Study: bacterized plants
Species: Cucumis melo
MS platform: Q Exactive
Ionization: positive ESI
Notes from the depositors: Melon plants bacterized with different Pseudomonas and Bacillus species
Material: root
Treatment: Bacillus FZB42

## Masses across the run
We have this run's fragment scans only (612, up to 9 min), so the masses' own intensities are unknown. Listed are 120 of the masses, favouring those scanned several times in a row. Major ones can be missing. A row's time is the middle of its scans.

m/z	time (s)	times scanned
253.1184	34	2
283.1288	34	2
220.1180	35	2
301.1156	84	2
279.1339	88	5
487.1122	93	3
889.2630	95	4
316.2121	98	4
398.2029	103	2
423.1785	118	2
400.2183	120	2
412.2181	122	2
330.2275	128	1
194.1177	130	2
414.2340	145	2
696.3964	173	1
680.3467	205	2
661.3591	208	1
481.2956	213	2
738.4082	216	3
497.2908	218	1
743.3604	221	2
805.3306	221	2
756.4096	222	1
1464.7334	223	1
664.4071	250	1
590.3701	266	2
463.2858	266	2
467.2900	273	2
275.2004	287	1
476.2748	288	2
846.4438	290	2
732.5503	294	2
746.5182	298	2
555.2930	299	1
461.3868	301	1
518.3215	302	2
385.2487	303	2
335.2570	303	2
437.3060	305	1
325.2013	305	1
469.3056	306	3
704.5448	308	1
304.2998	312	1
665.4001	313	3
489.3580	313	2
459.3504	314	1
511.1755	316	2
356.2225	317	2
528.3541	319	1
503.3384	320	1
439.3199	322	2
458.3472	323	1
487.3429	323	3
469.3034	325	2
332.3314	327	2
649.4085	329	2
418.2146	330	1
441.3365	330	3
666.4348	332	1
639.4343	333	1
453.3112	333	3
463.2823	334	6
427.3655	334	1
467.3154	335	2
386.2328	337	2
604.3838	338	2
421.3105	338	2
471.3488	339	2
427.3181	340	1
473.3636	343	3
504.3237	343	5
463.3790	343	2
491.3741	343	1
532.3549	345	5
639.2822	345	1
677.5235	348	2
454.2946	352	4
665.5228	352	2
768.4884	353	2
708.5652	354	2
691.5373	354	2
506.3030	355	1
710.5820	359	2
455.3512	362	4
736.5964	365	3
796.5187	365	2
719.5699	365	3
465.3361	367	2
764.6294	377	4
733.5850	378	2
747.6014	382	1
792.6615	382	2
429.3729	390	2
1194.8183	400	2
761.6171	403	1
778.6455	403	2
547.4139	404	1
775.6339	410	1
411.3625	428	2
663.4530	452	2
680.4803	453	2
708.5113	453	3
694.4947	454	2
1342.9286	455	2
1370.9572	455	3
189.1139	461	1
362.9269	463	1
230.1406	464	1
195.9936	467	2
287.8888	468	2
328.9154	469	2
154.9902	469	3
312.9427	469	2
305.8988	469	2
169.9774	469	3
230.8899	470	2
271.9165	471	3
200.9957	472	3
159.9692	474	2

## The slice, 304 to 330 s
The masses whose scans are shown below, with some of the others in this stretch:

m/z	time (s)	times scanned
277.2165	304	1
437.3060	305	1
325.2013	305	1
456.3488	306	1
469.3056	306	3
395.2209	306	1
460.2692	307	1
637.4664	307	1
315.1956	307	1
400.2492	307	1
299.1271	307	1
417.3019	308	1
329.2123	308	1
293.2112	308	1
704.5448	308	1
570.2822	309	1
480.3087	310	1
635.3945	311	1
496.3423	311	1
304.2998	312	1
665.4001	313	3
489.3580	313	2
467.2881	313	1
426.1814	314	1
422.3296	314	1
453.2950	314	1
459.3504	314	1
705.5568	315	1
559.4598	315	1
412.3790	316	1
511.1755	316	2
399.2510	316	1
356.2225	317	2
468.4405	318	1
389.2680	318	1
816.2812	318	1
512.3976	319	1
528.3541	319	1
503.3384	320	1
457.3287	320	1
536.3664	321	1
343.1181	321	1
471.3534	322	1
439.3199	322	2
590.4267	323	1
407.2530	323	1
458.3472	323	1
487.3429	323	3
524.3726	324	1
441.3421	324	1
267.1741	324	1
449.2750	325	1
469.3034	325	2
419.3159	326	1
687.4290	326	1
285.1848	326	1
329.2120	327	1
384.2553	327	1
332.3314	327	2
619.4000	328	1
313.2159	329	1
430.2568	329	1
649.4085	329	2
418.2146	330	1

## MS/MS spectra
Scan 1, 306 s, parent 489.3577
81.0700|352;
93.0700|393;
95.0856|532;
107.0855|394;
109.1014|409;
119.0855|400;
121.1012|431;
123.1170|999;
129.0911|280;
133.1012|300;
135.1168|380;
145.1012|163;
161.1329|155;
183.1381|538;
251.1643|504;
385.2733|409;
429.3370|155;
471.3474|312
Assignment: Composition C30H49O5+; not identified further.
Annotated peaks: 81.0700 = C6H9+ | 93.0700 = C7H9+ | 95.0856 = C7H11+ | 107.0855 = C8H11+ | 109.1014 = C8H13+ | 119.0855 = C9H11+ | 121.1012 = C9H13+ | 123.1170 = C9H15+ | 129.0911 = C7H13O2+ | 133.1012 = C10H13+ | 135.1168 = C10H15+ | 145.1012 = C11H13+ | 161.1329 = C12H17+ | 183.1381 = C11H19O2+ | 251.1643 = C15H23O3+ | 385.2733 = C25H37O3+ | 429.3370 = C28H45O3+ (C2H4O2 lost) | 471.3474 = C30H47O4+ (H2O lost)

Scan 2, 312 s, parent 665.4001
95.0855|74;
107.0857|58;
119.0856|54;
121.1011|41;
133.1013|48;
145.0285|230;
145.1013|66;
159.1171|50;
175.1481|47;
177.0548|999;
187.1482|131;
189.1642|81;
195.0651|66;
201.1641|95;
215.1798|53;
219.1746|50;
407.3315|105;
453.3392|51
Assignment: Small ions: 159.1171 C12H15+, 145.1013 C11H13+, 119.0856 C9H11+, 107.0857 C8H11+, 95.0855 C7H11+. Formula candidates: C35H57N2O10+, score 0.09. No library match.

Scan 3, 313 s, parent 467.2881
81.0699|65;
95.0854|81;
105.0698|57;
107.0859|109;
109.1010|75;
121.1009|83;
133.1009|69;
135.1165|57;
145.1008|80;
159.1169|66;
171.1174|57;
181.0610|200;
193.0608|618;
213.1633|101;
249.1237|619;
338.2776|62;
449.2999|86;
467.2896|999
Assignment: Small ions: 171.1174 C13H15+, 159.1169 C12H15+, 145.1008 C11H13+, 135.1165 C10H15+, 133.1009 C10H13+, 121.1009 C9H13+, 109.1010 C8H13+, 107.0859 C8H11+, 105.0698 C8H9+, 95.0854 C7H11+, 81.0699 C6H9+. Formula: undetermined. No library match.

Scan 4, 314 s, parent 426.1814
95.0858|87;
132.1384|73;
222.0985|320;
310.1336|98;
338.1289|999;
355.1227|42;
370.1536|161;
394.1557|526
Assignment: Best ion formula, uncertain: C26H24N3O3+.
Annotated peaks: 95.0858 = C7H11+ | 310.1336 = C21H16N3+ | 338.1289 = C22H16N3O+ (C4H8O2 lost) | 355.1227 = C26H15N2+ | 370.1536 = C23H20N3O2+ (C3H4O lost) | 394.1557 = C25H20N3O2+ (CH4O lost)

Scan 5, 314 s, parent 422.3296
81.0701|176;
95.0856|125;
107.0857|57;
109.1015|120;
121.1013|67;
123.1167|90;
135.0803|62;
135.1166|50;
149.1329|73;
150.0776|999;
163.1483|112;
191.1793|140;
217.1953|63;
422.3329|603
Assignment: [M]+ of C26H40N5. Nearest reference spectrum Agelasine E, C=C1CCCC(C)(C)C1CCC(C)=CCCC(C)=CCn1c[n+](C)c2ncnc(N)c21; the fit is partial, so an isomer is as likely. Class: Prenol lipids.
Annotated peaks: 81.0701 = C6H9+ | 95.0856 = C7H11+ | 107.0857 = C8H11+ | 109.1015 = C8H13+ | 121.1013 = C9H13+ | 123.1167 = C9H15+ | 135.1166 = C10H15+ | 149.1329 = C11H17+ | 150.0776 = C6H8N5+ | 163.1483 = C12H19+ | 422.3329 = precursor

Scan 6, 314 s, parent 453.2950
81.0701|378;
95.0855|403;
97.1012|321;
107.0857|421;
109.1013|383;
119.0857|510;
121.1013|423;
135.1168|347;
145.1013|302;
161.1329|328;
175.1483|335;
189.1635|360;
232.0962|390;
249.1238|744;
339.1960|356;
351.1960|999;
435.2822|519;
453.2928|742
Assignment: Small ions: 161.1329 C12H17+, 145.1013 C11H13+, 135.1168 C10H15+, 121.1013 C9H13+, 119.0857 C9H11+, 109.1013 C8H13+, 107.0857 C8H11+, 97.1012 C7H13+, 95.0855 C7H11+, 81.0701 C6H9+. Formula: undetermined. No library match.

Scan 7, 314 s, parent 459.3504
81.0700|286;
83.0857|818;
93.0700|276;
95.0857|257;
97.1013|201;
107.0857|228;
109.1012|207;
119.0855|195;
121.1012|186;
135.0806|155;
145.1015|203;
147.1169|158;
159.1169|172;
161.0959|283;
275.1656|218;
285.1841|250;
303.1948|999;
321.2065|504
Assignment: Small ions: 159.1169 C12H15+, 147.1169 C11H15+, 145.1015 C11H13+, 135.0806 C9H11O+, 121.1012 C9H13+, 119.0855 C9H11+, 109.1012 C8H13+, 107.0857 C8H11+, 97.1013 C7H13+, 95.0857 C7H11+, 93.0700 C7H9+, 83.0857 C6H11+, 81.0700 C6H9+. Formula: undetermined. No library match.

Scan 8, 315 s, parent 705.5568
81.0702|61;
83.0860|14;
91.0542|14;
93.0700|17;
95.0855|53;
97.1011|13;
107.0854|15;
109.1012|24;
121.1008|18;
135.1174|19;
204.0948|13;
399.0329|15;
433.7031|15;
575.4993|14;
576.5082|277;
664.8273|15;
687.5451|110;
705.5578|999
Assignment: Precursor loses H2O to 687.5451. Formula candidates: C38H78N2O7P+, score 0.58. If right, neutral C38H77N2O7P, [M+H]+. Under C38H78N2O7P+: fragment formulas: 687.5451 C38H76N2O6P+, 135.1174 C10H15+, 121.1008 C9H13+, 109.1012 C8H13+, 107.0854 C8H11+, 97.1011 C7H13+, 95.0855 C7H11+, 93.0700 C7H9+, 91.0542 C7H7+, 83.0860 C6H11+, 81.0702 C6H9+. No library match.

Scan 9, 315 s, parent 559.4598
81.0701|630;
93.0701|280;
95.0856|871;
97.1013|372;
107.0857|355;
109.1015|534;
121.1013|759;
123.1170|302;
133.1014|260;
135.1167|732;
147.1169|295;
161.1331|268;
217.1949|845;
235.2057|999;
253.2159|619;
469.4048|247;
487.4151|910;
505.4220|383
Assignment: Best ion formula, uncertain: C32H63O7+. This scan alone may not settle the call.
Structure candidates for C32H62O7 [M+H]+, most likely first: 0.11 O=C(O)CCCCCCCCC(O)CCCCCCOC(=O)CCCCCCCCC(O)CCCCCCO | 0.04 O=C(O)CCCCCCCCC(CCCCCCO)OC(=O)CCCCCCCCC(O)CCCCCCO | 0.85 other
Annotated peaks: 81.0701 = C6H9+ | 93.0701 = C7H9+ | 95.0856 = C7H11+ | 97.1013 = C7H13+ | 107.0857 = C8H11+ | 109.1015 = C8H13+ | 121.1013 = C9H13+ | 123.1170 = C9H15+ | 133.1014 = C10H13+ | 135.1167 = C10H15+ | 147.1169 = C11H15+ | 161.1331 = C12H17+ | 217.1949 = C16H25+ | 235.2057 = C16H27O+ | 253.2159 = C16H29O2+ | 469.4048 = C32H53O2+ | 487.4151 = C32H55O3+

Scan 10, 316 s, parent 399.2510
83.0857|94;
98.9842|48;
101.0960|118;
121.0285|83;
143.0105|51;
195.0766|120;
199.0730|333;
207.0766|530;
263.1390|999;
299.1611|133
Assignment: Best ion formula, uncertain: C18H40O7P+.

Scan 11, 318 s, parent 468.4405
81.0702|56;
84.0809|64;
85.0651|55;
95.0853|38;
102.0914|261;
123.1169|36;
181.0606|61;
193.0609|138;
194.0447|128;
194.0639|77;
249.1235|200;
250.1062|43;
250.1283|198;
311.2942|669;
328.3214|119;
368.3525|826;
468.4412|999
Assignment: Tentatively CCCCCCCCCCCCCCCCCC(=O)OCCN1C(C)(C)CC(O)CC1(C)C or a related isomer (C29H57NO3, [M+H]+).
Annotated peaks: 81.0702 = C6H9+ | 84.0809 = C5H10N+ | 85.0651 = C5H9O+ | 95.0853 = C7H11+ | 102.0914 = C5H12NO+ | 123.1169 = C9H15+ | 311.2942 = C20H39O2+ | 328.3214 = C20H42NO2+ | 368.3525 = C23H46NO2+ | 468.4412 = precursor

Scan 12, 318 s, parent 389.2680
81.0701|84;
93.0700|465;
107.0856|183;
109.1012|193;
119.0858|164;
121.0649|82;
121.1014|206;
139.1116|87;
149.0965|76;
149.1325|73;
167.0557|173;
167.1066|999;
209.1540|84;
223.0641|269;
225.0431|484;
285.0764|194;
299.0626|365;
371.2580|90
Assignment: Best ion formula, uncertain: C24H37O4+.
Structure candidates for C24H36O4 [M+H]+, most likely first: 0.11 3,12-Diketocholanic acid, CC(CCC(=O)O)C1CCC2C3CCC4CC(=O)CCC4(C)C3CC(=O)C12C | 0.04 3beta-Hydroxy-11-oxo-5beta-chol-8-en-24-oic Acid, CC(CCC(=O)O)C1CCC2C3=C(C(=O)CC21C)C1(C)CCC(O)CC1CC3 | 0.85 other
Annotated peaks: 81.0701 = C6H9+ | 93.0700 = C7H9+ | 107.0856 = C8H11+ | 109.1012 = C8H13+ | 119.0858 = C9H11+ | 121.0649 = C8H9O+ | 121.1014 = C9H13+ | 139.1116 = C9H15O+ | 149.0965 = C10H13O+ | 149.1325 = C11H17+ | 167.1066 = C10H15O2+ | 209.1540 = C13H21O2+ | 371.2580 = C24H35O3+ (H2O lost)

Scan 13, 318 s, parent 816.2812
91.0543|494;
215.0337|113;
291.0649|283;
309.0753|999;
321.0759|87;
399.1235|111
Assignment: Best ion formula, uncertain: C50H42NO10+.
Structure candidates for C50H38O10 [M+NH4]+, most likely first: 0.45 O=C(Cc1ccccc1)Oc1c(OC(=O)Cc2ccccc2)c(-c2ccc(O)cc2)c(OC(=O)Cc2ccccc2)c(OC(=O)Cc2ccccc2)c1-c1ccc(O)cc1 | 0.55 other
Annotated peaks: 91.0543 = C7H7+ | 215.0337 = C12H7O4+ | 291.0649 = C18H11O4+ | 309.0753 = C18H13O5+ | 321.0759 = C19H13O5+ | 399.1235 = C25H19O5+

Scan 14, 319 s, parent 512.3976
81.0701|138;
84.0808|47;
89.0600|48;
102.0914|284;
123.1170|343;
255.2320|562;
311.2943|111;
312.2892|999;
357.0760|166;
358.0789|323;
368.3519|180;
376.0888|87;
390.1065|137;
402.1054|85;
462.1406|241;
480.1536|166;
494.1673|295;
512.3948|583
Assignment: Best ion formula, uncertain: C29H54NO6+. This scan alone may not settle the call.
Structure candidates for C29H53NO6 [M+H]+, most likely first: 0.11 CCCCCCCCCCCCCC(=O)OCCN1C(C)(C)CC(OC(=O)CCC(=O)O)CC1(C)C (in silico) | 0.89 other
Annotated peaks: 81.0701 = C6H9+ | 84.0808 = C5H10N+ | 102.0914 = C5H12NO+ | 123.1170 = C9H15+ | 255.2320 = C16H31O2+ | 311.2943 = C20H39O2+ | 312.2892 = C19H38NO2+ | 368.3519 = C23H46NO2+ | 512.3948 = precursor

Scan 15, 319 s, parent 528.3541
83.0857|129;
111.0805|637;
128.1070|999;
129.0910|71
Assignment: Formula candidates: C28H50NO8+, score 0.83. Under C28H50NO8+: fragments: 129.0910 C7H13O2+, 128.1070 C7H14NO+, 111.0805 C7H11O+, 83.0857 C6H11+. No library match.

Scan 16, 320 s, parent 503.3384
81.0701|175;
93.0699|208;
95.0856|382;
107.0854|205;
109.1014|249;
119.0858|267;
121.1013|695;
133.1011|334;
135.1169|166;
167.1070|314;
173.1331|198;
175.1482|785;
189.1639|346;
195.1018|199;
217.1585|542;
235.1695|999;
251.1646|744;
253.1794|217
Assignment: Composition C30H47O6+; not identified further.
Annotated peaks: 81.0701 = C6H9+ | 93.0699 = C7H9+ | 95.0856 = C7H11+ | 107.0854 = C8H11+ | 109.1014 = C8H13+ | 119.0858 = C9H11+ | 121.1013 = C9H13+ | 133.1011 = C10H13+ | 135.1169 = C10H15+ | 167.1070 = C10H15O2+ | 173.1331 = C13H17+ | 175.1482 = C13H19+ | 189.1639 = C14H21+ | 195.1018 = C11H15O3+ | 217.1585 = C15H21O+ | 235.1695 = C15H23O2+ | 251.1646 = C15H23O3+ | 253.1794 = C15H25O3+

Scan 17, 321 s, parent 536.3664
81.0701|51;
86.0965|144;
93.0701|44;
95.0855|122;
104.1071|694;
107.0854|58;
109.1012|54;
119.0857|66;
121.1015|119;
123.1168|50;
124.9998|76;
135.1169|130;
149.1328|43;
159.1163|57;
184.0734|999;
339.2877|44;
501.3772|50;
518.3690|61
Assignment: Small ions: 159.1163 C12H15+, 135.1169 C10H15+, 121.1015 C9H13+, 119.0857 C9H11+, 109.1012 C8H13+, 107.0854 C8H11+, 104.1071 C5H14NO+, 95.0855 C7H11+, 86.0965 C5H12N+, 81.0701 C6H9+. Possible markers: 104.1071 (choline). Formula: undetermined. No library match.

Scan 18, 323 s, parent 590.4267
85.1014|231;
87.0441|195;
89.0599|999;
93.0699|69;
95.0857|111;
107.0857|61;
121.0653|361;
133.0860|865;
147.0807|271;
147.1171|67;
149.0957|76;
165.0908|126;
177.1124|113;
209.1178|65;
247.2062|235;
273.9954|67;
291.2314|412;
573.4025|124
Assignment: Tentatively CCCCCCCCCc1ccc(OCCOCCOCCOCCOCCOCCOCCOCCO)cc1 or a related isomer (C31H56O9, [M+NH4]+). Class: Phenol ethers.
Structure candidates for C31H56O9 [M+NH4]+, most likely first: 0.30 CCCCCCCCCc1ccc(OCCOCCOCCOCCOCCOCCOCCOCCO)cc1 | 0.20 CCCCCCC(C)(C)c1ccc(OCCOCCOCCOCCOCCOCCOCCOCCO)cc1 | 0.50 other
Annotated peaks: 85.1014 = C6H13+ | 87.0441 = C4H7O2+ | 93.0699 = C7H9+ | 95.0857 = C7H11+ | 107.0857 = C8H11+ | 121.0653 = C8H9O+ | 147.0807 = C10H11O+ | 147.1171 = C11H15+ | 149.0957 = C10H13O+ | 165.0908 = C10H13O2+ | 209.1178 = C12H17O3+ | 247.2062 = C17H27O+ | 291.2314 = C19H31O2+ | 573.4025 = C31H57O9+ (NH3 lost)

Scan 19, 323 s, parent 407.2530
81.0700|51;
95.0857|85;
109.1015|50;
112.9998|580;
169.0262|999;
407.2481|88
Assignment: Small ions: 109.1015 C8H13+, 95.0857 C7H11+, 81.0700 C6H9+. Formula: undetermined. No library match.

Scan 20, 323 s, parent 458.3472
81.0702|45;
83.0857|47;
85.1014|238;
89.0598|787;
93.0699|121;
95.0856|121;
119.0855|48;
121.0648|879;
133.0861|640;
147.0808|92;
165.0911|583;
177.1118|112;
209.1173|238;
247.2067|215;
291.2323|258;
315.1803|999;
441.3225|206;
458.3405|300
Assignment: Likely formula C25H44O6 ([M+NH4]+, ion C25H48NO6+). Class: Benzene and substituted derivatives.
Structure candidates for C25H44O6 [M+NH4]+, most likely first: 0.28 CCCCCCC(C)(C)c1ccc(OCCOCCOCCOCCOCCO)cc1 | 0.14 CCCCCCCCCc1ccc(OCCOCCOCCOCCOCCO)cc1 | 0.58 other
Annotated peaks: 81.0702 = C6H9+ | 83.0857 = C6H11+ | 85.1014 = C6H13+ | 93.0699 = C7H9+ | 95.0856 = C7H11+ | 119.0855 = C9H11+ | 121.0648 = C8H9O+ | 147.0808 = C10H11O+ | 165.0911 = C10H13O2+ | 209.1173 = C12H17O3+ | 247.2067 = C17H27O+ | 315.1803 = C16H27O6+ | 441.3225 = C25H45O6+ (NH3 lost)

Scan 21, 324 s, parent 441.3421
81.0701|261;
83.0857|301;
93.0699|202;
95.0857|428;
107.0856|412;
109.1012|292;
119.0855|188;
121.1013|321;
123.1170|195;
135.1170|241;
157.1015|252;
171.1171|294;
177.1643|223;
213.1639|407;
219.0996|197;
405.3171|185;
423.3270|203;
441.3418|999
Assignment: Small ions: 171.1171 C13H15+, 157.1015 C12H13+, 135.1170 C10H15+, 123.1170 C9H15+, 121.1013 C9H13+, 119.0855 C9H11+, 109.1012 C8H13+, 107.0856 C8H11+, 95.0857 C7H11+, 93.0699 C7H9+, 83.0857 C6H11+, 81.0701 C6H9+. Formula: undetermined. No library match.

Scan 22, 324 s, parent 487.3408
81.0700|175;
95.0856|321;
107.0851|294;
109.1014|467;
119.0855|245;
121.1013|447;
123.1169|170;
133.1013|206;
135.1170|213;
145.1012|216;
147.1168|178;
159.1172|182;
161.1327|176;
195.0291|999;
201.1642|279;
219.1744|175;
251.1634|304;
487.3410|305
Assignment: Composition C30H47O5+; not identified further.
Annotated peaks: 81.0700 = C6H9+ | 95.0856 = C7H11+ | 107.0851 = C8H11+ | 109.1014 = C8H13+ | 119.0855 = C9H11+ | 121.1013 = C9H13+ | 123.1169 = C9H15+ | 133.1013 = C10H13+ | 135.1170 = C10H15+ | 145.1012 = C11H13+ | 147.1168 = C11H15+ | 159.1172 = C12H15+ | 161.1327 = C12H17+ | 195.0291 = C9H7O5+ | 201.1642 = C15H21+ | 219.1744 = C15H23O+ | 251.1634 = C15H23O3+ | 487.3410 = precursor

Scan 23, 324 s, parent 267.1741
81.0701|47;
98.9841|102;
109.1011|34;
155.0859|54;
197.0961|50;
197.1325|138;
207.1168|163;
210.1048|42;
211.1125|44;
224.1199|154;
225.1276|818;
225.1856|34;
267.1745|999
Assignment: Composition C19H23O+; not identified further.
Annotated peaks: 81.0701 = C6H9+ | 109.1011 = C8H13+ | 155.0859 = C12H11+ | 197.0961 = C14H13O+ (C5H10 lost) | 197.1325 = C15H17+ (C4H6O lost) | 207.1168 = C16H15+ (C3H8O lost) | 211.1125 = C15H15O+ (C4H8 lost) | 224.1199 = C16H16O+• | 225.1276 = C16H17O+ (C3H6 lost) | 267.1745 = precursor

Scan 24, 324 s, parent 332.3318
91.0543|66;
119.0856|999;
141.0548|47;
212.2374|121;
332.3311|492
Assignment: [M]+ of C23H42N; probably dodecyl-[(4-ethylphenyl)methyl]-dimethylazanium, CCCCCCCCCCCC[N+](C)(C)Cc1ccc(CC)cc1 or a near isomer. Class: Benzene and substituted derivatives.
Annotated peaks: 91.0543 = C7H7+ | 119.0856 = C9H11+ | 212.2374 = C14H30N+ | 332.3311 = precursor

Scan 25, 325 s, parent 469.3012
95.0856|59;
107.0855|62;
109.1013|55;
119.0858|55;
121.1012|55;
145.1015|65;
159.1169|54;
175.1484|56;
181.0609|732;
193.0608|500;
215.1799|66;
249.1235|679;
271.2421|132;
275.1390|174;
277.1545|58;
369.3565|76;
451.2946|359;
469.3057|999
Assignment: Small ions: 159.1169 C12H15+, 145.1015 C11H13+, 121.1012 C9H13+, 119.0858 C9H11+, 109.1013 C8H13+, 107.0855 C8H11+, 95.0856 C7H11+. Formula: undetermined. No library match.

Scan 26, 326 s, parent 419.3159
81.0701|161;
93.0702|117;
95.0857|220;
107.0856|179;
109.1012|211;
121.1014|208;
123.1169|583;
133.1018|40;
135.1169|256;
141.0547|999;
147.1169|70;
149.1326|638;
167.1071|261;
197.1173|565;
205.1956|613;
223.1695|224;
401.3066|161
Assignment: Composition C26H43O4+; not identified further.
Annotated peaks: 81.0701 = C6H9+ | 93.0702 = C7H9+ | 95.0857 = C7H11+ | 107.0856 = C8H11+ | 109.1012 = C8H13+ | 121.1014 = C9H13+ | 123.1169 = C9H15+ | 133.1018 = C10H13+ | 135.1169 = C10H15+ | 141.0547 = C7H9O3+ | 147.1169 = C11H15+ | 149.1326 = C11H17+ | 167.1071 = C10H15O2+ | 197.1173 = C11H17O3+ | 205.1956 = C15H25+ | 223.1695 = C14H23O2+ | 401.3066 = C26H41O3+ (H2O lost)

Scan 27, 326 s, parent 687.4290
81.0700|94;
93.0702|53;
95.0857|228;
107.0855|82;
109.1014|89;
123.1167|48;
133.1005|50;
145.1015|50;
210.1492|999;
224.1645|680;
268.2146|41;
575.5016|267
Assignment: Small ions: 145.1015 C11H13+, 133.1005 C10H13+, 109.1014 C8H13+, 107.0855 C8H11+, 95.0857 C7H11+, 93.0702 C7H9+, 81.0700 C6H9+. Formula candidates: C31H63N2O14+, score 0.09. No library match.

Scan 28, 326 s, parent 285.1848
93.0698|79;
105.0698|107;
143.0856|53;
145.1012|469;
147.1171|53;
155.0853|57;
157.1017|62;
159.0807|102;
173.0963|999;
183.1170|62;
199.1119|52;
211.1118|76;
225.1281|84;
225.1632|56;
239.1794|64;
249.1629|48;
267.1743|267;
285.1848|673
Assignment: Composition C19H25O2+; not identified further.
Annotated peaks: 93.0698 = C7H9+ | 105.0698 = C8H9+ | 143.0856 = C11H11+ | 145.1012 = C11H13+ | 147.1171 = C11H15+ | 155.0853 = C12H11+ | 157.1017 = C12H13+ | 159.0807 = C11H11O+ | 173.0963 = C12H13O+ | 183.1170 = C14H15+ | 199.1119 = C14H15O+ (C5H10O lost) | 211.1118 = C15H15O+ (C4H10O lost) | 225.1281 = C16H17O+ (C3H8O lost) | 225.1632 = C17H21+ (C2H4O2 lost) | 239.1794 = C18H23+ (CH2O2 lost) | 249.1629 = C19H21+ (2 H2O lost) | 267.1743 = C19H23O+ (H2O lost) | 285.1848 = precursor

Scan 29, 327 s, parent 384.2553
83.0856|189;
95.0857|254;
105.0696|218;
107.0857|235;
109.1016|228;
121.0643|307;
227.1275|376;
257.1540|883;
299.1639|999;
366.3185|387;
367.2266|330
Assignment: Best ion formula, uncertain: C24H34NO3+. This scan alone may not settle the call.
Annotated peaks: 83.0856 = C6H11+ | 95.0857 = C7H11+ | 105.0696 = C8H9+ | 107.0857 = C8H11+ | 109.1016 = C8H13+ | 121.0643 = C8H9O+ | 257.1540 = C17H21O2+ | 299.1639 = C19H23O3+ (C5H11N lost) | 367.2266 = C24H31O3+ (NH3 lost)

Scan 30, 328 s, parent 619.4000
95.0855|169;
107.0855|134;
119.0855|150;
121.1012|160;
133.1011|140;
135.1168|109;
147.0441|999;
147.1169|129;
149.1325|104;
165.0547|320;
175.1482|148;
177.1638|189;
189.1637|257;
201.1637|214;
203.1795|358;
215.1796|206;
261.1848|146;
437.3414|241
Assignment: Tentatively 3-O-cis-Coumaroylmaslinic acid, CC1(C)CCC2(C(=O)O)CCC3(C)C(=CCC4C5(C)CC(O)C(OC(=O)C=Cc6ccc(O)cc6)C(C)(C)C5CCC43C)C2C1 or a related isomer (C39H54O6, [M+H]+). Class: Prenol lipids.
Structure candidates for C39H54O6 [M+H]+, most likely first: 0.17 3-O-cis-Coumaroylmaslinic acid, CC1(C)CCC2(C(=O)O)CCC3(C)C(=CCC4C5(C)CC(O)C(OC(=O)C=Cc6ccc(O)cc6)C(C)(C)C5CCC43C)C2C1 | 0.09 CC1CCC2(C(=O)O)CCC3(C)C(=CCC4C5(C)CC(O)C(OC(=O)C=Cc6ccc(O)cc6)C(C)(C)C5CCC43C)C2C1C | 0.74 other
Annotated peaks: 95.0855 = C7H11+ | 107.0855 = C8H11+ | 119.0855 = C9H11+ | 121.1012 = C9H13+ | 133.1011 = C10H13+ | 135.1168 = C10H15+ | 147.0441 = C9H7O2+ | 147.1169 = C11H15+ | 149.1325 = C11H17+ | 165.0547 = C9H9O3+ | 175.1482 = C13H19+ | 177.1638 = C13H21+ | 189.1637 = C14H21+ | 201.1637 = C15H21+ | 203.1795 = C15H23+ | 215.1796 = C16H23+ | 261.1848 = C17H25O2+ | 437.3414 = C30H45O2+

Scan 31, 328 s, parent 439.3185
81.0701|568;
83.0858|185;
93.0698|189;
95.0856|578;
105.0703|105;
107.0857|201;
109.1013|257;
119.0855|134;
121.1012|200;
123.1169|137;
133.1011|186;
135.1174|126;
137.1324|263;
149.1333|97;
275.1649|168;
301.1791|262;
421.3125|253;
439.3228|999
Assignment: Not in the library, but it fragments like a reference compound (CC(=CCCC(C)C1CCC2(C)C3=CCC4C(C)(C)C(=O)CCC4(C)C3CCC12C)C(=O)O) offset by -16.0313 = -CH4. 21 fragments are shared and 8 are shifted. Ion C29H43O3+, neutral C29H42O3. Treat the relationship as a lead only.
Annotated peaks: 81.0701 = C6H9+ | 83.0858 = C6H11+ | 93.0698 = C7H9+ | 95.0856 = C7H11+ | 105.0703 = C8H9+ | 107.0857 = C8H11+ | 109.1013 = C8H13+ | 119.0855 = C9H11+ | 121.1012 = C9H13+ | 123.1169 = C9H15+ | 133.1011 = C10H13+ | 135.1174 = C10H15+ | 137.1324 = C10H17+ | 149.1333 = C11H17+ | 439.3228 = precursor

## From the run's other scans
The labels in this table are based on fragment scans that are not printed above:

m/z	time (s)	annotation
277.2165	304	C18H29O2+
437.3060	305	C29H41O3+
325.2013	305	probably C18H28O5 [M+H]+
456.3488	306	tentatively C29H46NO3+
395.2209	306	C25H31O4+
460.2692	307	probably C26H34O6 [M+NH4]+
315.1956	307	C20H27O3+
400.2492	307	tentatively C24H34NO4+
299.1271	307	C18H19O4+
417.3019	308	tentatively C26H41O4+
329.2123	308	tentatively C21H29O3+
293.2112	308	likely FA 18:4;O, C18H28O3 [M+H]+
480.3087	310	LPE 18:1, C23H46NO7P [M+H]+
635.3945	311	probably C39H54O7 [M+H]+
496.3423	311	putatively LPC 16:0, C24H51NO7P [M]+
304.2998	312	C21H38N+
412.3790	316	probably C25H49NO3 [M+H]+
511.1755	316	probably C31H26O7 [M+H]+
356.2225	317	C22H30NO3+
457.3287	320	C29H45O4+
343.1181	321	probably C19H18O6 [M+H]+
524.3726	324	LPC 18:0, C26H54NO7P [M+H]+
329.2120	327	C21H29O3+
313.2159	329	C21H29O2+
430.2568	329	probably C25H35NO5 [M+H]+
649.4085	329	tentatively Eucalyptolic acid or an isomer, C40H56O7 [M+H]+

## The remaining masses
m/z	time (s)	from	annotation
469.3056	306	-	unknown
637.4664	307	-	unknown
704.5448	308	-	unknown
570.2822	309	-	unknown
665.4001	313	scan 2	unknown
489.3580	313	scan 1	C30H49O5+
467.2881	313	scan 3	unknown
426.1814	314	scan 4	tentatively C26H24N3O3+
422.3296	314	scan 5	tentatively Agelasine E or an isomer, C26H40N5 [M]+
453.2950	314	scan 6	unknown
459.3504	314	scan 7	unknown
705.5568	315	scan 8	unknown
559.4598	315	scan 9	tentatively C32H63O7+
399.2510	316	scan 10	tentatively C18H40O7P+
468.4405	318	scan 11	tentatively CCCCCCCCCCCCCCCCCC(=O)OCCN1C(C)(C)CC(O)CC1(C)C or an isomer, C29H57NO3 [M+H]+, usually a lab contaminant
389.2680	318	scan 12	tentatively C24H37O4+
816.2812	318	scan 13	tentatively C50H42NO10+
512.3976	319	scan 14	tentatively C29H54NO6+
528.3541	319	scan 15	unknown
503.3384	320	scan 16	C30H47O6+
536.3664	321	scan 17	unknown
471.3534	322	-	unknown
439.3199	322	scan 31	C29H43O3+
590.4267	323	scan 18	tentatively CCCCCCCCCc1ccc(OCCOCCOCCOCCOCCOCCOCCOCCO)cc1 or an isomer, C31H56O9 [M+NH4]+, usually a lab contaminant
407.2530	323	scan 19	unknown
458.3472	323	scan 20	probably C25H44O6 [M+NH4]+
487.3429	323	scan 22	C30H47O5+
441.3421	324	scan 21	unknown
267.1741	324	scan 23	C19H23O+
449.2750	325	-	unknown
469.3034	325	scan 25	unknown
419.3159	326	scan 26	C26H43O4+
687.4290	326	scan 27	unknown
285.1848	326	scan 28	C19H25O2+
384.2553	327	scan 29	tentatively C24H34NO3+
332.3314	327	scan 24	likely dodecyl-[(4-ethylphenyl)methyl]-dimethylazanium or an isomer, C23H42N [M]+, usually a lab contaminant
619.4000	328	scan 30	tentatively 3-O-cis-Coumaroylmaslinic acid or an isomer, C39H54O6 [M+H]+
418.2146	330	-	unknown